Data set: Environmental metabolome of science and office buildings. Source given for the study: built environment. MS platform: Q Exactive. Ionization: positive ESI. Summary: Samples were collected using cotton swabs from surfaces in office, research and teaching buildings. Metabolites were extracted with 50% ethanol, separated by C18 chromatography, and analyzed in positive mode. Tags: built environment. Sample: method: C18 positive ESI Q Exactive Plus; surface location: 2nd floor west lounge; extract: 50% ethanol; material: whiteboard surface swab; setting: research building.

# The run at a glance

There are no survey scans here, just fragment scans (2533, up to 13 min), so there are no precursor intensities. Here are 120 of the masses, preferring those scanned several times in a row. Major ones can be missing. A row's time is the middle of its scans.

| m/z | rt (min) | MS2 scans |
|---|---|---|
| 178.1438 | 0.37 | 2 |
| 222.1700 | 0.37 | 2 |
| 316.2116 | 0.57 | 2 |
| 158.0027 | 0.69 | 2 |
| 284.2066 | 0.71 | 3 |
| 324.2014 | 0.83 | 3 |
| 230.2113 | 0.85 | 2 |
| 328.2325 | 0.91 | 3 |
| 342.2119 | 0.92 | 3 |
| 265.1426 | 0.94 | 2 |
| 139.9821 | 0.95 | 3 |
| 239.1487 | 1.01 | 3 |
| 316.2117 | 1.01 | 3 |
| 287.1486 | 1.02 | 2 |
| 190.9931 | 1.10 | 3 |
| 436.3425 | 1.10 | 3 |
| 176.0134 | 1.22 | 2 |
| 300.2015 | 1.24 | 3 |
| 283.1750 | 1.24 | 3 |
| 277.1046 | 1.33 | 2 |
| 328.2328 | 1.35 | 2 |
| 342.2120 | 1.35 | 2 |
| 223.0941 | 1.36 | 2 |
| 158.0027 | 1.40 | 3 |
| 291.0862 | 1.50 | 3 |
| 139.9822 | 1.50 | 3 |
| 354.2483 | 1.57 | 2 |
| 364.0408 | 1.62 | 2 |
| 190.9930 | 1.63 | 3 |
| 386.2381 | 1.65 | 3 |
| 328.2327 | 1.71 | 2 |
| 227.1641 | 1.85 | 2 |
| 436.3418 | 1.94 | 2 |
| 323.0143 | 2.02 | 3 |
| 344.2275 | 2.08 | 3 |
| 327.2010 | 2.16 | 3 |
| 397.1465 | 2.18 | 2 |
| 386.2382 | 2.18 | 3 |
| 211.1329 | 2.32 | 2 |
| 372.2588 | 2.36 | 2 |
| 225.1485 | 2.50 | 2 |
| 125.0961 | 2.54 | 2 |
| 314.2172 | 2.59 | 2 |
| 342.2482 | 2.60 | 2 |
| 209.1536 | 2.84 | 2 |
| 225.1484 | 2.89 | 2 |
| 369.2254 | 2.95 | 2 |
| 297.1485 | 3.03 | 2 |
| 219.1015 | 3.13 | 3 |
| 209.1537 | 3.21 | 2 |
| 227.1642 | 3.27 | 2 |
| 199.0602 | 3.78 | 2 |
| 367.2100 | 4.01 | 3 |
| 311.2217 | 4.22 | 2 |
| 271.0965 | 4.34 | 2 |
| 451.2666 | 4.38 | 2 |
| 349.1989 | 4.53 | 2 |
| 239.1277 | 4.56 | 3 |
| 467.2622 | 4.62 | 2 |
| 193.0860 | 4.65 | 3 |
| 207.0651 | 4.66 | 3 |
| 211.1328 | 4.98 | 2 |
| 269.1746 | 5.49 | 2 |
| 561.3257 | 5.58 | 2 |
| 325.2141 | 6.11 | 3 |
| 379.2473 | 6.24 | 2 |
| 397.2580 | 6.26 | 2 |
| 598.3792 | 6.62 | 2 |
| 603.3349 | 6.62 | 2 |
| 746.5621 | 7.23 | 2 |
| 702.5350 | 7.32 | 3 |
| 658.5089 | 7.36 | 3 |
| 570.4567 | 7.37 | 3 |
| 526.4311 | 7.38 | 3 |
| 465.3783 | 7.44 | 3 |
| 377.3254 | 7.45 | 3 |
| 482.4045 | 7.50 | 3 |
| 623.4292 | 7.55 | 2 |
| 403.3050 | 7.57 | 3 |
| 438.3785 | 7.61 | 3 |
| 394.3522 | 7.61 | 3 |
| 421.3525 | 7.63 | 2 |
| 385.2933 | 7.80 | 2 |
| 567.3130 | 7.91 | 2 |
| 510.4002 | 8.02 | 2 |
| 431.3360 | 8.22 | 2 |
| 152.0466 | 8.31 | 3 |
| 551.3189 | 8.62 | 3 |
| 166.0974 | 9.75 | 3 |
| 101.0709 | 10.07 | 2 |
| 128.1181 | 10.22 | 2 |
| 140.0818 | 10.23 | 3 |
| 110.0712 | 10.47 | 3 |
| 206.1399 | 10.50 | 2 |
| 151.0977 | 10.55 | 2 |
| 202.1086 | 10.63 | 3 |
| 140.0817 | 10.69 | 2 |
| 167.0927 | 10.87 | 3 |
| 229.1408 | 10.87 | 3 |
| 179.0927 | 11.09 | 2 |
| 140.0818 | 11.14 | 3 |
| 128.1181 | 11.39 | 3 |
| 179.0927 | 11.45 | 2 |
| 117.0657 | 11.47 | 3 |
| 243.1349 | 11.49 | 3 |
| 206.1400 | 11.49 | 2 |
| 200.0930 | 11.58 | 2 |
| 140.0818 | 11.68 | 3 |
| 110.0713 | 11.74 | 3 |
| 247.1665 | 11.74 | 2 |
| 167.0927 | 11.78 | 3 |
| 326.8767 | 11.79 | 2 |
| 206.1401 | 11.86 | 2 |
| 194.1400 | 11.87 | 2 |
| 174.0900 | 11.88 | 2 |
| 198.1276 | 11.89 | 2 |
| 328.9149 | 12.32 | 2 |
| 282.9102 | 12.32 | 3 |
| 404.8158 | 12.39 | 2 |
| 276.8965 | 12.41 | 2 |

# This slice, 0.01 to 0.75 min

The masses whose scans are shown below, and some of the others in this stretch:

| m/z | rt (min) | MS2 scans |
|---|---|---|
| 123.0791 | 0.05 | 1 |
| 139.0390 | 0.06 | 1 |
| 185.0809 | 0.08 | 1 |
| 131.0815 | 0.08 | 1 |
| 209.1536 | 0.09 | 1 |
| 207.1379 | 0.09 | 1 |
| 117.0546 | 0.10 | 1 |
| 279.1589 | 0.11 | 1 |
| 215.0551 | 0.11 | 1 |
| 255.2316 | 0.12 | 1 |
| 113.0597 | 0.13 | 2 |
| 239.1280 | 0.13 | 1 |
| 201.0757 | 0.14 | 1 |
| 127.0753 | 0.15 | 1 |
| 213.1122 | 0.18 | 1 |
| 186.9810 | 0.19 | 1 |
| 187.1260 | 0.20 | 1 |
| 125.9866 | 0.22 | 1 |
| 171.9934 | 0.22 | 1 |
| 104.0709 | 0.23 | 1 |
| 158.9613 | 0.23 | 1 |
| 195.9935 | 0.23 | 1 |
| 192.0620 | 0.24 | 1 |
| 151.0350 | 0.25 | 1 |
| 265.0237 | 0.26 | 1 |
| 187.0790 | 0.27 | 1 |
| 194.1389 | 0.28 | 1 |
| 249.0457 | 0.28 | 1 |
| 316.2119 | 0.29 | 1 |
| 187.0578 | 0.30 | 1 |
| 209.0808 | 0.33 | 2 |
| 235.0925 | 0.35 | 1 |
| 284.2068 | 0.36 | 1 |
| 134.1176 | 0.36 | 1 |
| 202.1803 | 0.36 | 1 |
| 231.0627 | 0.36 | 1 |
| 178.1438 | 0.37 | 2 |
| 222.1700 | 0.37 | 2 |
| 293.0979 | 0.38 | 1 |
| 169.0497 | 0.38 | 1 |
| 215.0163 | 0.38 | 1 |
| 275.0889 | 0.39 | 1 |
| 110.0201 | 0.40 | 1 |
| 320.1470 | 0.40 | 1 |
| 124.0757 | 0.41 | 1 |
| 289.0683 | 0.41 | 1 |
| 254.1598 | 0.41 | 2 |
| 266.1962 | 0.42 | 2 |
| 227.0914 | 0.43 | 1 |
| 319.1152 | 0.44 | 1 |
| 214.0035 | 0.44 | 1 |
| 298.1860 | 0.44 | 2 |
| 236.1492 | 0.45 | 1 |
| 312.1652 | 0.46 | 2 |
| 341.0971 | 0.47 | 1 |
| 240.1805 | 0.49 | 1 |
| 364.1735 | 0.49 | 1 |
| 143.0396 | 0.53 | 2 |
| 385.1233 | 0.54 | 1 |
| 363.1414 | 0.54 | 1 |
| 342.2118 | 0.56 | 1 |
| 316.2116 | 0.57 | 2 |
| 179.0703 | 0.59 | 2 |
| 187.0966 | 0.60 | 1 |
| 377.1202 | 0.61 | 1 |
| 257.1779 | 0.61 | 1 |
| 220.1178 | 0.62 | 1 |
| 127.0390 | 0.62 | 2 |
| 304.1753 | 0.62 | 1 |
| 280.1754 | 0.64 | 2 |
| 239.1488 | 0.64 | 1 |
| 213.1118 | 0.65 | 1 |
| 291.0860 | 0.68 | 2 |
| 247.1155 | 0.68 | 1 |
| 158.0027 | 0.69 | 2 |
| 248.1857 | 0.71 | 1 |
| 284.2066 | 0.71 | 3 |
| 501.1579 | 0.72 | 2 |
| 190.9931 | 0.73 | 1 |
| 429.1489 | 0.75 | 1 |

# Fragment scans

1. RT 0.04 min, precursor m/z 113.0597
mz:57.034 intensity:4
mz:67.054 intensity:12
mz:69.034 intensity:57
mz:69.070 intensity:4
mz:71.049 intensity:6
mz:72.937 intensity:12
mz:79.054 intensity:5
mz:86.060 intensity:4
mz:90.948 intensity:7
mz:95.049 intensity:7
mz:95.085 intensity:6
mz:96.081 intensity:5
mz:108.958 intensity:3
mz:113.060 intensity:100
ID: Ion formula C6H9O2+; adduct and structure open.
Possible structures for C6H10O3 [M+H-H2O]+ (probability):
0.14 (Hydroxyethyl)methacrylate, C=C(C)C(=O)OCCO
0.86 none of these
Peaks:
m/z 57.034 C3H5O+ (C3H4O lost)
m/z 67.054 C5H7+ (CH2O2 lost)
m/z 69.034 C4H5O+ (C2H4O lost)
m/z 69.070 C5H9+ (CO2 lost)
m/z 71.049 C4H7O+ (C2H2O lost)
m/z 95.049 C6H7O+ (H2O lost)
m/z 113.060 C6H9O2+ (precursor)

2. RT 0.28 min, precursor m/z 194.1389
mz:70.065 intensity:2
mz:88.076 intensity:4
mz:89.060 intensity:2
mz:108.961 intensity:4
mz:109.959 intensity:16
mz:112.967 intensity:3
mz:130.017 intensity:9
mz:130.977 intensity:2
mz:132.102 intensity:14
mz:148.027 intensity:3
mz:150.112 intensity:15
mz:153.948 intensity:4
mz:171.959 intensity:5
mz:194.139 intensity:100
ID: Tentative composition C8H20NO4+. Another ion of the same compound would help confirm this.

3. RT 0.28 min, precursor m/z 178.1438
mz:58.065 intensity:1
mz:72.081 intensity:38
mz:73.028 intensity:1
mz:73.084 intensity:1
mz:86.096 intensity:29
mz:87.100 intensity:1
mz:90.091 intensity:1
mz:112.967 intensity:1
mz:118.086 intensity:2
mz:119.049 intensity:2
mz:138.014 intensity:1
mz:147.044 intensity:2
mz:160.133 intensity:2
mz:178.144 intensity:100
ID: Likely formula C8H19NO3 ([M+H]+, ion C8H20NO3+).
Peaks:
m/z 72.081 C4H10N+
m/z 86.096 C5H12N+ (C3H8O3 lost)
m/z 118.086 C5H12NO2+ (C3H8O lost)
m/z 160.133 C8H18NO2+ (H2O lost)
m/z 178.144 C8H20NO3+ (precursor)

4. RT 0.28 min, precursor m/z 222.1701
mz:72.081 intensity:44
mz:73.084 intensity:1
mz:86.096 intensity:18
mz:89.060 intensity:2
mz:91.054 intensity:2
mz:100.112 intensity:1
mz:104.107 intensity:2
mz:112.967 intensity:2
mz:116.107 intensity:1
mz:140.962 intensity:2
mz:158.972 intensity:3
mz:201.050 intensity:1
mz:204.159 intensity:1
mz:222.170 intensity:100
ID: Ion formula C10H24NO4+; adduct and structure open.
Peaks:
m/z 72.081 C4H10N+
m/z 86.096 C5H12N+
m/z 89.060 C4H9O2+
m/z 91.054 C7H7+
m/z 104.107 C5H14NO+
m/z 222.170 C10H24NO4+ (precursor)

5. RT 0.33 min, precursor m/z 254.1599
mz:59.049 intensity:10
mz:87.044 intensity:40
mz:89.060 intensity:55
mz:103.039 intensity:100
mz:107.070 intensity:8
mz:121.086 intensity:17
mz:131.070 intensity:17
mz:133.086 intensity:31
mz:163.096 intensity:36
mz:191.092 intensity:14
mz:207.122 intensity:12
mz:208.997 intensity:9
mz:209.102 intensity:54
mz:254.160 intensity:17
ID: Likely formula C10H20O6 ([M+NH4]+, ion C10H24NO6+).
Peaks:
m/z 59.049 C3H7O+
m/z 87.044 C4H7O2+
m/z 89.060 C4H9O2+
m/z 103.039 C4H7O3+
m/z 107.070 C4H11O3+
m/z 121.086 C5H13O3+
m/z 131.070 C6H11O3+
m/z 133.086 C6H13O3+
m/z 163.096 C7H15O4+ (C3H9NO2 lost)
m/z 191.092 C8H15O5+
m/z 207.122 C9H19O5+ (CH5NO lost)
m/z 209.102 C8H17O6+ (C2H7N lost)
m/z 254.160 C10H24NO6+ (precursor)

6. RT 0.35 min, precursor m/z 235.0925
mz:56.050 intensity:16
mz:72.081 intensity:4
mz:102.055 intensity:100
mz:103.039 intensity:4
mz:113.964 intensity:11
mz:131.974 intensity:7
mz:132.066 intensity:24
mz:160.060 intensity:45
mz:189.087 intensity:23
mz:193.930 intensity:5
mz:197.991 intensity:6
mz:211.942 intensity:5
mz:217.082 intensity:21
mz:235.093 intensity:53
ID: [M+H]+ of C8H14N2O6; best candidate, uncertain: Ethylenediaminetriacetic acid, O=C(O)CNCCN(CC(=O)O)CC(=O)O.
Possible structures for C8H14N2O6 [M+H]+ (probability):
0.70 Ethylenediaminetriacetic acid, O=C(O)CNCCN(CC(=O)O)CC(=O)O
0.30 none of these
Peaks:
m/z 56.050 C3H6N+
m/z 72.081 C4H10N+
m/z 102.055 C4H8NO2+
m/z 103.039 C4H7O3+
m/z 132.066 C5H10NO3+
m/z 160.060 C6H10NO4+ (C2H5NO2 lost)
m/z 189.087 C7H13N2O4+ (CH2O2 lost)
m/z 217.082 C8H13N2O5+ (H2O lost)
m/z 235.093 C8H15N2O6+ (precursor)

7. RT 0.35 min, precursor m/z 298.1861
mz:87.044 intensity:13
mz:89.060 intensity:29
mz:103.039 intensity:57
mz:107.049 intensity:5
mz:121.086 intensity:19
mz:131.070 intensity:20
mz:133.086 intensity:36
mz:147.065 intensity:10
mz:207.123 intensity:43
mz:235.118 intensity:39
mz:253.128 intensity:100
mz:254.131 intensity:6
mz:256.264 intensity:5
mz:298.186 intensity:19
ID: Likely formula C12H24O7 ([M+NH4]+, ion C12H28NO7+).
Possible structures for C12H24O7 [M+NH4]+ (probability):
0.48 CCOC(=O)COCCOCCOCCOCCO
0.52 none of these
Peaks:
m/z 87.044 C4H7O2+
m/z 89.060 C4H9O2+
m/z 103.039 C4H7O3+
m/z 107.049 C7H7O+
m/z 121.086 C5H13O3+
m/z 131.070 C6H11O3+
m/z 133.086 C6H13O3+
m/z 147.065 C6H11O4+
m/z 207.123 C9H19O5+ (C3H9NO2 lost)
m/z 235.118 C10H19O6+
m/z 253.128 C10H21O7+ (C2H7N lost)
m/z 298.186 C12H28NO7+ (precursor)

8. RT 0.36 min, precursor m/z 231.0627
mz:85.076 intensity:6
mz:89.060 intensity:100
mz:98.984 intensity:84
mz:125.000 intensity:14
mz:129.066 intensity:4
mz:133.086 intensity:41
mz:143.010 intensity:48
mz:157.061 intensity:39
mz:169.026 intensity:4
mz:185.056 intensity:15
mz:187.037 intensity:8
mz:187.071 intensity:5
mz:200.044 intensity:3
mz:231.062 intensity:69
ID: Ion formula C11H12NaO4+; adduct and structure open. Another ion of the same compound would help confirm this.
Peaks:
m/z 89.060 C4H9O2+
m/z 143.010 C7H4NaO2+ (C4H8O2 lost)
m/z 169.026 C9H6NaO2+ (C2H6O2 lost)
m/z 187.037 C9H8NaO3+ (C2H4O lost)
m/z 231.062 C11H12NaO4+ (precursor)

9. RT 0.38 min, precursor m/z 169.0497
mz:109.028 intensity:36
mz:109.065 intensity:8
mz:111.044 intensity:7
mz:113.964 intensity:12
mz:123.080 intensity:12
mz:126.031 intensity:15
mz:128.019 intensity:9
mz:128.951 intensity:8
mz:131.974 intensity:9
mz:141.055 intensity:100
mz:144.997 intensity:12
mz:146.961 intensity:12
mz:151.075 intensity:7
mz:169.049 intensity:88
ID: Likely formula C8H8O4 ([M+H]+, ion C8H9O4+).
Possible structures for C8H8O4 [M+H]+ (probability):
0.09 2,6-Dimethoxyquinone, COC1=CC(=O)C=C(OC)C1=O
0.05 2,5-dihydroxy-4-methoxybenzaldehyde, COc1cc(O)c(C=O)cc1O
0.86 none of these
Peaks:
m/z 109.028 C6H5O2+ (C2H4O2 lost)
m/z 111.044 C6H7O2+ (C2H2O2 lost)
m/z 126.031 C6H6O3+•
m/z 141.055 C7H9O3+ (CO lost)
m/z 169.049 C8H9O4+ (precursor)

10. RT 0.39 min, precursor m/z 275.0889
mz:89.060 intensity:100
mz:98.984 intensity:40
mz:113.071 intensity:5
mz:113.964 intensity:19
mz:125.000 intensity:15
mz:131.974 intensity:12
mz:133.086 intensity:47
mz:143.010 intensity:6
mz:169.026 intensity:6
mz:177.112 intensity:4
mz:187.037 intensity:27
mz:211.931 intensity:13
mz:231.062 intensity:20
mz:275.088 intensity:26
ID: Elutes with scan 5, and the two masses fit one molecule, C10H20O6, as [M+NH4]+ there and [M+K]+ here. Without that clue: Likely formula C8H19O8P ([M+H]+, ion C8H20O8P+).
Possible structures for C8H19O8P [M+H]+ (probability):
0.17 O=P(O)(O)OCCOCCOCCOCCO (in silico)
0.83 none of these
Peaks:
m/z 89.060 C4H9O2+
m/z 98.984 H4O4P+
m/z 125.000 C2H6O4P+
m/z 133.086 C6H13O3+
m/z 143.010 C2H8O5P+
m/z 169.026 C4H10O5P+
m/z 187.037 C4H12O6P+ (C4H8O2 lost)
m/z 231.062 C6H16O7P+ (C2H4O lost)
m/z 275.088 C8H20O8P+ (precursor)

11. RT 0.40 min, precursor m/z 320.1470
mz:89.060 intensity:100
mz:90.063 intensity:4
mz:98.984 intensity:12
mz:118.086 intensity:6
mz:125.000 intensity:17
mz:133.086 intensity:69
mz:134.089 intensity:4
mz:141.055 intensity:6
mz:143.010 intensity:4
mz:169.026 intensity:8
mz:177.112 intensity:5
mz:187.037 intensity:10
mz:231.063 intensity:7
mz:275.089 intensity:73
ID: Neutral losses: C2H7N to 275.089. Fragments with one fitting formula: 141.055 C7H9O3+, 133.086 C6H13O3+, 118.086 C5H12NO2+, 89.060 C4H9O2+. No confident formula. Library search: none.

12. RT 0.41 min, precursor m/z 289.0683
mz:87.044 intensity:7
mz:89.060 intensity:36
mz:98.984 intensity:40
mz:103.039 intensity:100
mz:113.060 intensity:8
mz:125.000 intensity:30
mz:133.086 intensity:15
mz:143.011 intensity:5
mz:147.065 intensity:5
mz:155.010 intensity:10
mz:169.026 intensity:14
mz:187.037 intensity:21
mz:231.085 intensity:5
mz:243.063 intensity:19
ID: Tentative composition C8H18O9P+.
Possible structures for C8H17O9P [M+H]+ (probability):
0.10 PG 2:0, CC(=O)OCC(O)COP(=O)(O)OCC(O)CO
0.90 none of these
Peaks:
m/z 87.044 C4H7O2+
m/z 89.060 C4H9O2+
m/z 98.984 H4O4P+
m/z 103.039 C4H7O3+
m/z 113.060 C6H9O2+
m/z 125.000 C2H6O4P+
m/z 133.086 C6H13O3+
m/z 143.011 C2H8O5P+
m/z 147.065 C6H11O4+
m/z 155.010 C3H8O5P+
m/z 169.026 C4H10O5P+
m/z 187.037 C4H12O6P+
m/z 243.063 C7H16O7P+ (CH2O2 lost)

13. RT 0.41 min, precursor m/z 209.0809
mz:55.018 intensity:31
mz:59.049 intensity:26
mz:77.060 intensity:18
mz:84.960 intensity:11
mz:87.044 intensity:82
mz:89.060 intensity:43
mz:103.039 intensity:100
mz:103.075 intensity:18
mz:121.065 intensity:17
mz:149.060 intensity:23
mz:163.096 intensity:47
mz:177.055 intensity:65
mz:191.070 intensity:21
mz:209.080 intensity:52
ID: Ion formula C11H13O4+; adduct and structure open.
Peaks:
m/z 55.018 C3H3O+
m/z 59.049 C3H7O+
m/z 77.060 C3H9O2+
m/z 87.044 C4H7O2+
m/z 89.060 C4H9O2+
m/z 103.039 C4H7O3+
m/z 121.065 C8H9O+ (C3H4O3 lost)
m/z 149.060 C9H9O2+ (C2H4O2 lost)
m/z 177.055 C10H9O3+ (CH4O lost)
m/z 191.070 C11H11O3+ (H2O lost)
m/z 209.080 C11H13O4+ (precursor)

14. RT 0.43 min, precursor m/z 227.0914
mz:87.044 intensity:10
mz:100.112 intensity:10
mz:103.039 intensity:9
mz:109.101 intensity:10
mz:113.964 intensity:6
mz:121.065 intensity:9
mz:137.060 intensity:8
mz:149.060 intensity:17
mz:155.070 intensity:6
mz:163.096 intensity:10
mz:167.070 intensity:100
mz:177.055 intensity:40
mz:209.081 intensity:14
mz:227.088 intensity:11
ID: Likely formula C11H14O5 ([M+H]+, ion C11H15O5+).
Peaks:
m/z 87.044 C4H7O2+
m/z 103.039 C4H7O3+
m/z 109.101 C8H13+
m/z 121.065 C8H9O+
m/z 137.060 C8H9O2+ (C3H6O3 lost)
m/z 149.060 C9H9O2+ (C2H6O3 lost)
m/z 155.070 C8H11O3+ (C3H4O2 lost)
m/z 167.070 C9H11O3+ (C2H4O2 lost)
m/z 177.055 C10H9O3+
m/z 209.081 C11H13O4+ (H2O lost)

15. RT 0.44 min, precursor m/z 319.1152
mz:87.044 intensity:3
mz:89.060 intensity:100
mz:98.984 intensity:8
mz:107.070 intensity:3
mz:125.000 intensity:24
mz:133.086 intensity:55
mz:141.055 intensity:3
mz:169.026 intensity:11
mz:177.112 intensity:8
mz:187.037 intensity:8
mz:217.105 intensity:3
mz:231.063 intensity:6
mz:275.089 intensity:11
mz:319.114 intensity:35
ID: Appears at about the same time as scan 7, and together they fit one molecule, C12H24O7, as [M+NH4]+ there and [M+K]+ here. Without that clue: Likely formula C10H23O9P ([M+H]+, ion C10H24O9P+).
Possible structures for C10H23O9P [M+H]+ (probability):
0.22 O=P(O)(O)OCCOCCOCCOCCOCCO (in silico)
0.78 none of these
Peaks:
m/z 89.060 C4H9O2+
m/z 98.984 H4O4P+
m/z 125.000 C2H6O4P+
m/z 133.086 C6H13O3+
m/z 169.026 C4H10O5P+
m/z 177.112 C8H17O4+
m/z 187.037 C4H12O6P+
m/z 231.063 C6H16O7P+ (C4H8O2 lost)
m/z 275.089 C8H20O8P+ (C2H4O lost)
m/z 319.114 C10H24O9P+ (precursor)

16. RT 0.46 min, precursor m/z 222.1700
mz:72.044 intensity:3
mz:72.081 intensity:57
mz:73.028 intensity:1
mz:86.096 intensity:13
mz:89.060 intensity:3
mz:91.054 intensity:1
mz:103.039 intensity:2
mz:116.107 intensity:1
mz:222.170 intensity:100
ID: Ion formula C10H24NO4+; adduct and structure open.
Peaks:
m/z 72.044 C3H6NO+
m/z 72.081 C4H10N+
m/z 86.096 C5H12N+
m/z 89.060 C4H9O2+
m/z 222.170 C10H24NO4+ (precursor)

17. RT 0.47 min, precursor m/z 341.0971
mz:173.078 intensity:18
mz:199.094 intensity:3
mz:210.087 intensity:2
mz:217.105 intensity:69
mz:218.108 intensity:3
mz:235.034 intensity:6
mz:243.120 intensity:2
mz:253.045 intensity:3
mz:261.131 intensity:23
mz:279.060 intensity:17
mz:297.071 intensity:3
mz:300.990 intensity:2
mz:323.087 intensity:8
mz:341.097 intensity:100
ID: Tentative composition C10H23NaO9P+. Another ion of the same compound would help confirm this.
Peaks:
m/z 173.078 C6H14NaO4+
m/z 217.105 C8H18NaO5+
m/z 235.034 C6H13NaO6P+
m/z 253.045 C6H15NaO7P+ (C4H8O2 lost)
m/z 261.131 C10H22NaO6+ (HPO3 lost)
m/z 279.060 C8H17NaO7P+ (C2H6O2 lost)
m/z 297.071 C8H19NaO8P+ (C2H4O lost)
m/z 323.087 C10H21NaO8P+ (H2O lost)
m/z 341.097 C10H23NaO9P+ (precursor)

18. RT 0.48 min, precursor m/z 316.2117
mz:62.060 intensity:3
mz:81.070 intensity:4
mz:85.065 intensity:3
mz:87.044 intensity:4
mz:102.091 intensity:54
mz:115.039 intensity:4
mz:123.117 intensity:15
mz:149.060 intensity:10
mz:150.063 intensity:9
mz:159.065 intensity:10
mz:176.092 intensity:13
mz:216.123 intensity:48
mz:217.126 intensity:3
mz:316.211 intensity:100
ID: Likely formula C16H29NO5 ([M+H]+, ion C16H30NO5+).
Possible structures for C16H29NO5 [M+H]+ (probability):
0.49 COC(=O)CCC(=O)OCCN1C(C)(C)CC(O)CC1(C)C
0.06 C=C(CC(=O)OC)OOCCN1C(C)(C)CC(O)CC1(C)C
0.03 COC(=O)CCC(=O)OCCN1C(C)(C)CCC(O)C1(C)C
0.42 none of these
Peaks:
m/z 62.060 C2H8NO+
m/z 81.070 C6H9+
m/z 85.065 C5H9O+
m/z 87.044 C4H7O2+
m/z 102.091 C5H12NO+
m/z 115.039 C5H7O3+
m/z 123.117 C9H15+
m/z 149.060 C9H9O2+
m/z 159.065 C7H11O4+
m/z 176.092 C7H14NO4+
m/z 216.123 C10H18NO4+
m/z 316.211 C16H30NO5+ (precursor)

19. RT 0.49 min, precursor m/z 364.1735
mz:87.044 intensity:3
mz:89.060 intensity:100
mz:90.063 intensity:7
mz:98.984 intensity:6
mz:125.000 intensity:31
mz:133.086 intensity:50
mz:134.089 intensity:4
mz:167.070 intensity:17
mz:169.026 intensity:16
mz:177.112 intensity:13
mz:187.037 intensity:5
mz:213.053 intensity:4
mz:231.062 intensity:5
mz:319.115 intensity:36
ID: Neutral losses: C2H7N to 319.115. Fragments with one fitting formula: 133.086 C6H13O3+, 89.060 C4H9O2+. No confident formula. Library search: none.

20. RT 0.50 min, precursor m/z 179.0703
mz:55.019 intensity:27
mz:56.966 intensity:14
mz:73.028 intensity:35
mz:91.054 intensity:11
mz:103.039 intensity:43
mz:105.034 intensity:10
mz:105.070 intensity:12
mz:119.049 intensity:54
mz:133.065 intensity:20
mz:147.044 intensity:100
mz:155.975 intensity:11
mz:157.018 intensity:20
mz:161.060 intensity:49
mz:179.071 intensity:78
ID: Likely formula C10H10O3 ([M+H]+, ion C10H11O3+).
Possible structures for C10H10O3 [M+H]+ (probability):
0.14 3-(3-hydroxy-4-methoxyphenyl)prop-2-enal, COc1ccc(C=CC=O)cc1O
0.11 Methyl 4-hydroxycinnamate, COC(=O)C=Cc1ccc(O)cc1
0.09 Coniferyl aldehyde, COc1cc(C=CC=O)ccc1O
0.66 none of these
Peaks:
m/z 55.019 C3H3O+
m/z 73.028 C3H5O2+
m/z 91.054 C7H7+ (C3H4O3 lost)
m/z 103.039 C4H7O3+ (C6H4 lost)
m/z 105.034 C7H5O+ (C3H6O2 lost)
m/z 105.070 C8H9+ (C2H2O3 lost)
m/z 119.049 C8H7O+ (C2H4O2 lost)
m/z 133.065 C9H9O+ (CH2O2 lost)
m/z 147.044 C9H7O2+ (CH4O lost)
m/z 161.060 C10H9O2+ (H2O lost)
m/z 179.071 C10H11O3+ (precursor)

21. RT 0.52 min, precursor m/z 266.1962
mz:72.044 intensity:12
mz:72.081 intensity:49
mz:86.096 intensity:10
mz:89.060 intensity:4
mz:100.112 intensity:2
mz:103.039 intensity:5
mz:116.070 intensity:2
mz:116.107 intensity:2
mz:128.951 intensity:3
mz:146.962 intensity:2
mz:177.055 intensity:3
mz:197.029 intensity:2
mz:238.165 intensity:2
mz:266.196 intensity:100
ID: Tentative composition C12H28NO5+.
Peaks:
m/z 72.044 C3H6NO+
m/z 72.081 C4H10N+
m/z 86.096 C5H12N+
m/z 89.060 C4H9O2+
m/z 100.112 C6H14N+
m/z 103.039 C4H7O3+
m/z 116.070 C5H10NO2+
m/z 116.107 C6H14NO+
m/z 238.165 C10H24NO5+ (C2H4 lost)
m/z 266.196 C12H28NO5+ (precursor)

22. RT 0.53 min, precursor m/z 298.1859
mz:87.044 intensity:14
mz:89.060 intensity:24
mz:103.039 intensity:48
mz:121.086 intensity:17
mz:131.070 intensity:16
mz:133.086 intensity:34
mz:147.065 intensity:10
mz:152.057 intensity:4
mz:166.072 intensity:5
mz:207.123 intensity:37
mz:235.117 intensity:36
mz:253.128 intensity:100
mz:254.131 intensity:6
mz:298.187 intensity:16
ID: Likely formula C12H24O7 ([M+NH4]+, ion C12H28NO7+). Likely class: Carboxylic acids and derivatives.
Possible structures for C12H24O7 [M+NH4]+ (probability):
0.48 CCOC(=O)COCCOCCOCCOCCO
0.52 none of these
Peaks:
m/z 87.044 C4H7O2+
m/z 89.060 C4H9O2+
m/z 103.039 C4H7O3+
m/z 121.086 C5H13O3+
m/z 131.070 C6H11O3+
m/z 133.086 C6H13O3+
m/z 147.065 C6H11O4+
m/z 166.072 C5H12NO5+
m/z 207.123 C9H19O5+ (C3H9NO2 lost)
m/z 235.117 C10H19O6+
m/z 253.128 C10H21O7+ (C2H7N lost)
m/z 298.187 C12H28NO7+ (precursor)

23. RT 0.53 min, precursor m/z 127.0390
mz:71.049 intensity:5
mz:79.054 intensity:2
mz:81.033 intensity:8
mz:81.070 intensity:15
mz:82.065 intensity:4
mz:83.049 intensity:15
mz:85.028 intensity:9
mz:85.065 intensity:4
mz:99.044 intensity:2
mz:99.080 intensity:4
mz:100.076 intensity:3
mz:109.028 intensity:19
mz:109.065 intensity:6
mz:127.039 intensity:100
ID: Ion formula C6H7O3+; adduct and structure open.
Peaks:
m/z 71.049 C4H7O+ (C2O2 lost)
m/z 81.033 C5H5O+ (CH2O2 lost)
m/z 83.049 C5H7O+ (CO2 lost)
m/z 85.028 C4H5O2+ (C2H2O lost)
m/z 99.044 C5H7O2+ (CO lost)
m/z 109.028 C6H5O2+ (H2O lost)
m/z 127.039 C6H7O3+ (precursor)

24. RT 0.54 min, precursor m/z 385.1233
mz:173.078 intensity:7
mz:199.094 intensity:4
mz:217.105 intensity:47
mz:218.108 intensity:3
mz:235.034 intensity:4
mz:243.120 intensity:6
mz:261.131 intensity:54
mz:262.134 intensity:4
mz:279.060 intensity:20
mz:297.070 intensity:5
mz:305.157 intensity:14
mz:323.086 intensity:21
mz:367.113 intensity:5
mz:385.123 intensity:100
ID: [M+Na]+ of C12H27O10P; best candidate, uncertain: hexaethylene glycol monophosphate, O=P(O)(O)OCCOCCOCCOCCOCCOCCO.
Possible structures for C12H27O10P [M+Na]+ (probability):
0.64 hexaethylene glycol monophosphate, O=P(O)(O)OCCOCCOCCOCCOCCOCCO
0.36 none of these
Peaks:
m/z 173.078 C6H14NaO4+
m/z 199.094 C8H16NaO4+
m/z 217.105 C8H18NaO5+
m/z 235.034 C6H13NaO6P+
m/z 243.120 C10H20NaO5+
m/z 261.131 C10H22NaO6+
m/z 279.060 C8H17NaO7P+
m/z 297.070 C8H19NaO8P+ (C4H8O2 lost)
m/z 305.157 C12H26NaO7+ (HPO3 lost)
m/z 323.086 C10H21NaO8P+ (C2H6O2 lost)
m/z 367.113 C12H25NaO9P+ (H2O lost)
m/z 385.123 C12H27NaO10P+ (precursor)

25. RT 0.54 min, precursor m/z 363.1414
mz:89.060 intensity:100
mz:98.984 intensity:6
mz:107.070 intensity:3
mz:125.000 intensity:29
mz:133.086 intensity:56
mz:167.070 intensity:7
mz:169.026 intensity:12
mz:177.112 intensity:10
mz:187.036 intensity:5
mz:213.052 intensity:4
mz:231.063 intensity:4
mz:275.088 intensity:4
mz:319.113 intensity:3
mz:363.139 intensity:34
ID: Comes out with scan 24, and the two masses fit one molecule, C12H27O10P, as [M+Na]+ there and [M+H]+ here. Tentatively hexaethylene glycol monophosphate, O=P(O)(O)OCCOCCOCCOCCOCCOCCO or a related isomer (C12H27O10P, [M+H]+).
Possible structures for C12H27O10P [M+H]+ (probability):
0.15 hexaethylene glycol monophosphate, O=P(O)(O)OCCOCCOCCOCCOCCOCCO
0.14 bis[2-[2-(2-hydroxyethoxy)ethoxy]ethyl] hydrogen phosphate, O=P(O)(OCCOCCOCCO)OCCOCCOCCO
0.71 none of these
Peaks:
m/z 89.060 C4H9O2+
m/z 98.984 H4O4P+
m/z 125.000 C2H6O4P+
m/z 133.086 C6H13O3+
m/z 167.070 C9H11O3+
m/z 169.026 C4H10O5P+
m/z 177.112 C8H17O4+
m/z 187.036 C4H12O6P+
m/z 213.052 C6H14O6P+
m/z 231.063 C6H16O7P+
m/z 275.088 C8H20O8P+ (C4H8O2 lost)
m/z 363.139 C12H28O10P+ (precursor)

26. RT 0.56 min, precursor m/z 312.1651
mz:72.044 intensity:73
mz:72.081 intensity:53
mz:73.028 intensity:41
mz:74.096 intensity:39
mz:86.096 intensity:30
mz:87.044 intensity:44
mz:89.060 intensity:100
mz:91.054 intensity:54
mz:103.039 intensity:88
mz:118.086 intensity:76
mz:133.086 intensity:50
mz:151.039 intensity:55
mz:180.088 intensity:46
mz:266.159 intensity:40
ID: Tentative composition C12H26NO8+.
Peaks:
m/z 72.044 C3H6NO+
m/z 72.081 C4H10N+
m/z 73.028 C3H5O2+
m/z 74.096 C4H12N+
m/z 86.096 C5H12N+
m/z 87.044 C4H7O2+
m/z 89.060 C4H9O2+
m/z 91.054 C7H7+
m/z 103.039 C4H7O3+
m/z 118.086 C5H12NO2+
m/z 133.086 C6H13O3+
m/z 151.039 C8H7O3+
m/z 266.159 C11H24NO6+ (CH2O2 lost)

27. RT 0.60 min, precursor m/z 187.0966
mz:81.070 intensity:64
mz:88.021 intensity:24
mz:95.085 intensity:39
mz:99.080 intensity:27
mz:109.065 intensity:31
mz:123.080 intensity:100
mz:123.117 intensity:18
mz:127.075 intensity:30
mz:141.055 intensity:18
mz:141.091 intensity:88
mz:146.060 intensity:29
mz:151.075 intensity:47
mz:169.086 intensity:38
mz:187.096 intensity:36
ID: Likely formula C9H14O4 ([M+H]+, ion C9H15O4+).
Peaks:
m/z 81.070 C6H9+
m/z 95.085 C7H11+ (C2H4O4 lost)
m/z 99.080 C6H11O+ (C3H4O3 lost)
m/z 109.065 C7H9O+ (C2H6O3 lost)
m/z 123.080 C8H11O+ (CH2O2 + H2O lost)
m/z 127.075 C7H11O2+ (C2H4O2 lost)
m/z 141.055 C7H9O3+ (C2H6O lost)
m/z 141.091 C8H13O2+ (CH2O2 lost)
m/z 151.075 C9H11O2+ (2 H2O lost)
m/z 169.086 C9H13O3+ (H2O lost)
m/z 187.096 C9H15O4+ (precursor)

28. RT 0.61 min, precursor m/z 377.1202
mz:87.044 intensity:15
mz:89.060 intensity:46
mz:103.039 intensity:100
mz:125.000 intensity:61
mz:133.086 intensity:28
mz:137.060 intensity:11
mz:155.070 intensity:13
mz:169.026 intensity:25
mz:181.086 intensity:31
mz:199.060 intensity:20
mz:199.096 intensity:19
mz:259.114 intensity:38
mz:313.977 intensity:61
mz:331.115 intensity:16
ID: Neutral losses: CH2O2 to 331.115. Fragments with one fitting formula: 155.070 C8H11O3+, 133.086 C6H13O3+, 103.039 C4H7O3+, 89.060 C4H9O2+, 87.044 C4H7O2+. No confident formula. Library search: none.

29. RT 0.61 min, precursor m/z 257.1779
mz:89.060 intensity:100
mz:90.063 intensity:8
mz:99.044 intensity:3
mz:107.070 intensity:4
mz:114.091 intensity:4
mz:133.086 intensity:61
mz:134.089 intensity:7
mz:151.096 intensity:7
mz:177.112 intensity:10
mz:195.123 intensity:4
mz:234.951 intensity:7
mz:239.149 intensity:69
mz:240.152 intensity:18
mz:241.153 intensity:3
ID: No confident formula. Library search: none.

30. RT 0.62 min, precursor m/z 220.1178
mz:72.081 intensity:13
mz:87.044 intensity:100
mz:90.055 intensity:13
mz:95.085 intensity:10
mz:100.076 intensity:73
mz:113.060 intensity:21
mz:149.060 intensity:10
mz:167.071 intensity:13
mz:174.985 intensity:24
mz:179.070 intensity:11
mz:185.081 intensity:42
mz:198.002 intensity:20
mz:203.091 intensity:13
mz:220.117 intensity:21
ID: Ion formula C9H18NO5+; adduct and structure open.
Peaks:
m/z 87.044 C4H7O2+
m/z 95.085 C7H11+
m/z 113.060 C6H9O2+
m/z 149.060 C9H9O2+
m/z 167.071 C9H11O3+ (2 H2O + NH3 lost)
m/z 185.081 C9H13O4+ (H2O + NH3 lost)
m/z 203.091 C9H15O5+ (NH3 lost)
m/z 220.117 C9H18NO5+ (precursor)

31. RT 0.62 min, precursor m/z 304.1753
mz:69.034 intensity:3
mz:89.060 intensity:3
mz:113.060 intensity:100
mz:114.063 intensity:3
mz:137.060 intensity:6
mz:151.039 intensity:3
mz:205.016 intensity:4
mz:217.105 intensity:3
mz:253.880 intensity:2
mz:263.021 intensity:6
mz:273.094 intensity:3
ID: [M+NH4]+ of C14H22O6, probably C=C(C)C(=O)OCCOCCOCCOC(=O)C(=C)C.
Possible structures for C14H22O6 [M+NH4]+ (probability):
0.74 C=C(C)C(=O)OCCOCCOCCOC(=O)C(=C)C
0.26 none of these
Peaks:
m/z 113.060 C6H9O2+ (piece *CCOC(=O)C(=C)C)
m/z 137.060 C8H9O2+

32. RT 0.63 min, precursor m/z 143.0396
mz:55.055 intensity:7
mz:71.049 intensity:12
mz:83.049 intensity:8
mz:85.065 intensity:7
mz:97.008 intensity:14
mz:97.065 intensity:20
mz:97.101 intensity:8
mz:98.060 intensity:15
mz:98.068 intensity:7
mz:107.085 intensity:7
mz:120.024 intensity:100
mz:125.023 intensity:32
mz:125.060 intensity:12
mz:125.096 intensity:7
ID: Fragments with one fitting formula: 98.060 C5H8NO+, 97.065 C6H9O+, 83.049 C5H7O+, 71.049 C4H7O+. No confident formula. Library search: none.

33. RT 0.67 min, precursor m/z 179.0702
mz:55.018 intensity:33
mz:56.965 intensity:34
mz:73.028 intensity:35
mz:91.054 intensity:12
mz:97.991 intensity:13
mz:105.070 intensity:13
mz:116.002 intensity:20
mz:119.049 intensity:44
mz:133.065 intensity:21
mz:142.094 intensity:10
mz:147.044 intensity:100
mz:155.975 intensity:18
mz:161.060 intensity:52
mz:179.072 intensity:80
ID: Level 3: C10H10O3 | [M+H]+ | Coniferyl aldehyde or isomer | COc1cc(C=CC=O)ccc1O.
Peaks:
m/z 55.018 C3H3O+
m/z 91.054 C7H7+ (C3H4O3 lost)
m/z 105.070 C8H9+ (C2H2O3 lost)
m/z 119.049 C8H7O+ (C2H4O2 lost)
m/z 133.065 C9H9O+ (CH2O2 lost)
m/z 147.044 C9H7O2+ (CH4O lost)
m/z 161.060 C10H9O2+ (H2O lost)
m/z 179.072 C10H11O3+ (precursor)

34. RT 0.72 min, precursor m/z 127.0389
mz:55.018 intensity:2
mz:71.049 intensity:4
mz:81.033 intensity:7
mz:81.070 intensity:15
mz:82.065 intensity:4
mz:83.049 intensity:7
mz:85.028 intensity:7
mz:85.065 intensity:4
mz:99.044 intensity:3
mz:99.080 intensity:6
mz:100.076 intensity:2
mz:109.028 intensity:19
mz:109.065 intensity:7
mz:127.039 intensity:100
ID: Ion formula C6H7O3+; adduct and structure open.
Peaks:
m/z 55.018 C3H3O+ (C3H4O2 lost)
m/z 71.049 C4H7O+ (C2O2 lost)
m/z 81.033 C5H5O+ (CH2O2 lost)
m/z 83.049 C5H7O+ (CO2 lost)
m/z 85.028 C4H5O2+ (C2H2O lost)
m/z 99.044 C5H7O2+ (CO lost)
m/z 109.028 C6H5O2+ (H2O lost)
m/z 127.039 C6H7O3+ (precursor)

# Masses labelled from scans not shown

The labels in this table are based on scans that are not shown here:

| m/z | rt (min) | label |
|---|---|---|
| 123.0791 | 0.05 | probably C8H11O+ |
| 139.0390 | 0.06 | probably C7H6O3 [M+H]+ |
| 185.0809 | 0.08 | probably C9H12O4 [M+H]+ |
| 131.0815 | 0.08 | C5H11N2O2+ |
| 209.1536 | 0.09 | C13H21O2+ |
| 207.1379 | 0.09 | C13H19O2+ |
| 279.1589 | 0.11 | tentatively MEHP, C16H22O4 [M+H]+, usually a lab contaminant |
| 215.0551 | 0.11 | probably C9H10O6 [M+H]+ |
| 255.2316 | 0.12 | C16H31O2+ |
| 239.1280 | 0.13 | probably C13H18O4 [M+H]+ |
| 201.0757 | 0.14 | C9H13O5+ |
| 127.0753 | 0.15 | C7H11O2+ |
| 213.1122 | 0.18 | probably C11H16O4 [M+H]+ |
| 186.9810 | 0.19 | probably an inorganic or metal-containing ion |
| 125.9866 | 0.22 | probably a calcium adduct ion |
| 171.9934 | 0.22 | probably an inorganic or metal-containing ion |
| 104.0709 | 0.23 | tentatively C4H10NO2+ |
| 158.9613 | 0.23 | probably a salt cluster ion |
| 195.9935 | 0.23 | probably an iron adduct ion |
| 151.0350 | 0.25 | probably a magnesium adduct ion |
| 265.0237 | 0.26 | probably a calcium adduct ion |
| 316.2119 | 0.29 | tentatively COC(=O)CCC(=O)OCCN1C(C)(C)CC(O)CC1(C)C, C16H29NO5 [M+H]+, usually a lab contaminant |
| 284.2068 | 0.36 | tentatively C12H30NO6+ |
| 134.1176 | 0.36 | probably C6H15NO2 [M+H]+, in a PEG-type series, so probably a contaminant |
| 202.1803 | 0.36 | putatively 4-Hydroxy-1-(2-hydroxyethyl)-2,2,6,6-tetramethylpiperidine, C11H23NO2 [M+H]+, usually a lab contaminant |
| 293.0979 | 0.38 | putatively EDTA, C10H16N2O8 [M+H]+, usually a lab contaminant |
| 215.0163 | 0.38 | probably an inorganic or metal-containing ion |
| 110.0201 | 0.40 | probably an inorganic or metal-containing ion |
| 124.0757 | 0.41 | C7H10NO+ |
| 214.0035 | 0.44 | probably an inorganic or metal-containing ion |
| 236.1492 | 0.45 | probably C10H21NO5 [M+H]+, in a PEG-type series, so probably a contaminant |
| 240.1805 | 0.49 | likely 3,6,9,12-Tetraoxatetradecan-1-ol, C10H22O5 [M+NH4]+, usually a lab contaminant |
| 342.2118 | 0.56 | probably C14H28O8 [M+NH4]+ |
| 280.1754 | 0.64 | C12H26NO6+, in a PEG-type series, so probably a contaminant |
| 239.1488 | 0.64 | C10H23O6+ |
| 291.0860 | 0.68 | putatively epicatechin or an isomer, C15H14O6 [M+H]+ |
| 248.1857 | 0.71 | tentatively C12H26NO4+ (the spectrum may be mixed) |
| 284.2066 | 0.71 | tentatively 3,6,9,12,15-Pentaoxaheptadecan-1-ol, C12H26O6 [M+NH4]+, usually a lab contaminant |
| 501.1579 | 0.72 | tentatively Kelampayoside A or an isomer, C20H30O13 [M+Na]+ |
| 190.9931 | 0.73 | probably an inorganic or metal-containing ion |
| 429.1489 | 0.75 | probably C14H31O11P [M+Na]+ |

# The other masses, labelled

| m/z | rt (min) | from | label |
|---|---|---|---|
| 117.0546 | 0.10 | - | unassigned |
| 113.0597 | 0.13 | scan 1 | C6H9O2+ |
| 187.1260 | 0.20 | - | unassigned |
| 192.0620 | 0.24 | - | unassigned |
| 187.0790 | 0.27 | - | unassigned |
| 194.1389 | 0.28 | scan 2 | tentatively C8H20NO4+ |
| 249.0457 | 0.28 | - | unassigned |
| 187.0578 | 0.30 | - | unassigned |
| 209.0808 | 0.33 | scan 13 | C11H13O4+ |
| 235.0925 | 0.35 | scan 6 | tentatively Ethylenediaminetriacetic acid, C8H14N2O6 [M+H]+ |
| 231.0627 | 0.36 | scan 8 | probably C11H12NaO4+, in a PEG-type series, so probably a contaminant |
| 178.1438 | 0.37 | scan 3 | probably C8H19NO3 [M+H]+, in a PEG-type series, so probably a contaminant |
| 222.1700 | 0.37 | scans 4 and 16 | C10H24NO4+, in a PEG-type series, so probably a contaminant |
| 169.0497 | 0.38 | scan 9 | probably C8H8O4 [M+H]+ |
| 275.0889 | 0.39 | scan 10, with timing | probably C8H19O8P [M+H]+, though it may just be [M+K]+ of the molecule that gives 254.1598 (C10H20O6) |
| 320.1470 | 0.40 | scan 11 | unassigned |
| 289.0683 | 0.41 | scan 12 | tentatively C8H18O9P+ |
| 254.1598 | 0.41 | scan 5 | probably C10H20O6 [M+NH4]+ |
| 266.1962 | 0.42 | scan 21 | tentatively C12H28NO5+, in a PEG-type series, so probably a contaminant |
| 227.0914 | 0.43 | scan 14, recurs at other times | probably C11H14O5 [M+H]+ (perhaps background, or a peak's tail) |
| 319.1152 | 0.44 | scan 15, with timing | probably C10H23O9P [M+H]+, though it may just be [M+K]+ of the molecule that gives 298.1860 (C12H24O7) |
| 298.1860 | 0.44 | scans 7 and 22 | probably C12H24O7 [M+NH4]+ |
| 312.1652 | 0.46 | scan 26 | tentatively C12H26NO8+ |
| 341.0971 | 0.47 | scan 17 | tentatively C10H23NaO9P+ |
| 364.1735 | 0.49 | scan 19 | unassigned |
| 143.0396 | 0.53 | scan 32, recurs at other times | unassigned (perhaps background, or a peak's tail) |
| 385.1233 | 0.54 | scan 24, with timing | probably [M+Na]+ of the molecule that gives 363.1414 (tentatively hexaethylene glycol monophosphate or an isomer), usually a lab contaminant |
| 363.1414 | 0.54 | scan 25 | tentatively hexaethylene glycol monophosphate or an isomer, C12H27O10P [M+H]+, usually a lab contaminant |
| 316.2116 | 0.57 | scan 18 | probably C16H29NO5 [M+H]+ |
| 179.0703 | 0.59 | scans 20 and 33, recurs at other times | tentatively Coniferyl aldehyde or an isomer, C10H10O3 [M+H]+ (perhaps background, or a peak's tail) |
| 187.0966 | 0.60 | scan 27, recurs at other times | probably C9H14O4 [M+H]+ (perhaps background, or a peak's tail) |
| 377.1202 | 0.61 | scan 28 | unassigned |
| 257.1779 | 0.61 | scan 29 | unassigned |
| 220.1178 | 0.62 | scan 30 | C9H18NO5+ |
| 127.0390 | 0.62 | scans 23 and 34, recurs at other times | C6H7O3+ (perhaps background, or a peak's tail) |
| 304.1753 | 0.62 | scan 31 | likely C=C(C)C(=O)OCCOCCOCCOC(=O)C(=C)C, C14H22O6 [M+NH4]+, usually a lab contaminant |
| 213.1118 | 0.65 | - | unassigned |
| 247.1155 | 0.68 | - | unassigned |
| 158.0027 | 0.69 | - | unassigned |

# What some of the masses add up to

- At 0.54 min, 2 masses probably come from one molecule, tentatively hexaethylene glycol monophosphate or an isomer (C12H27O10P), usually a lab contaminant: 363.1414 [M+H]+ and 385.1233 [M+Na]+.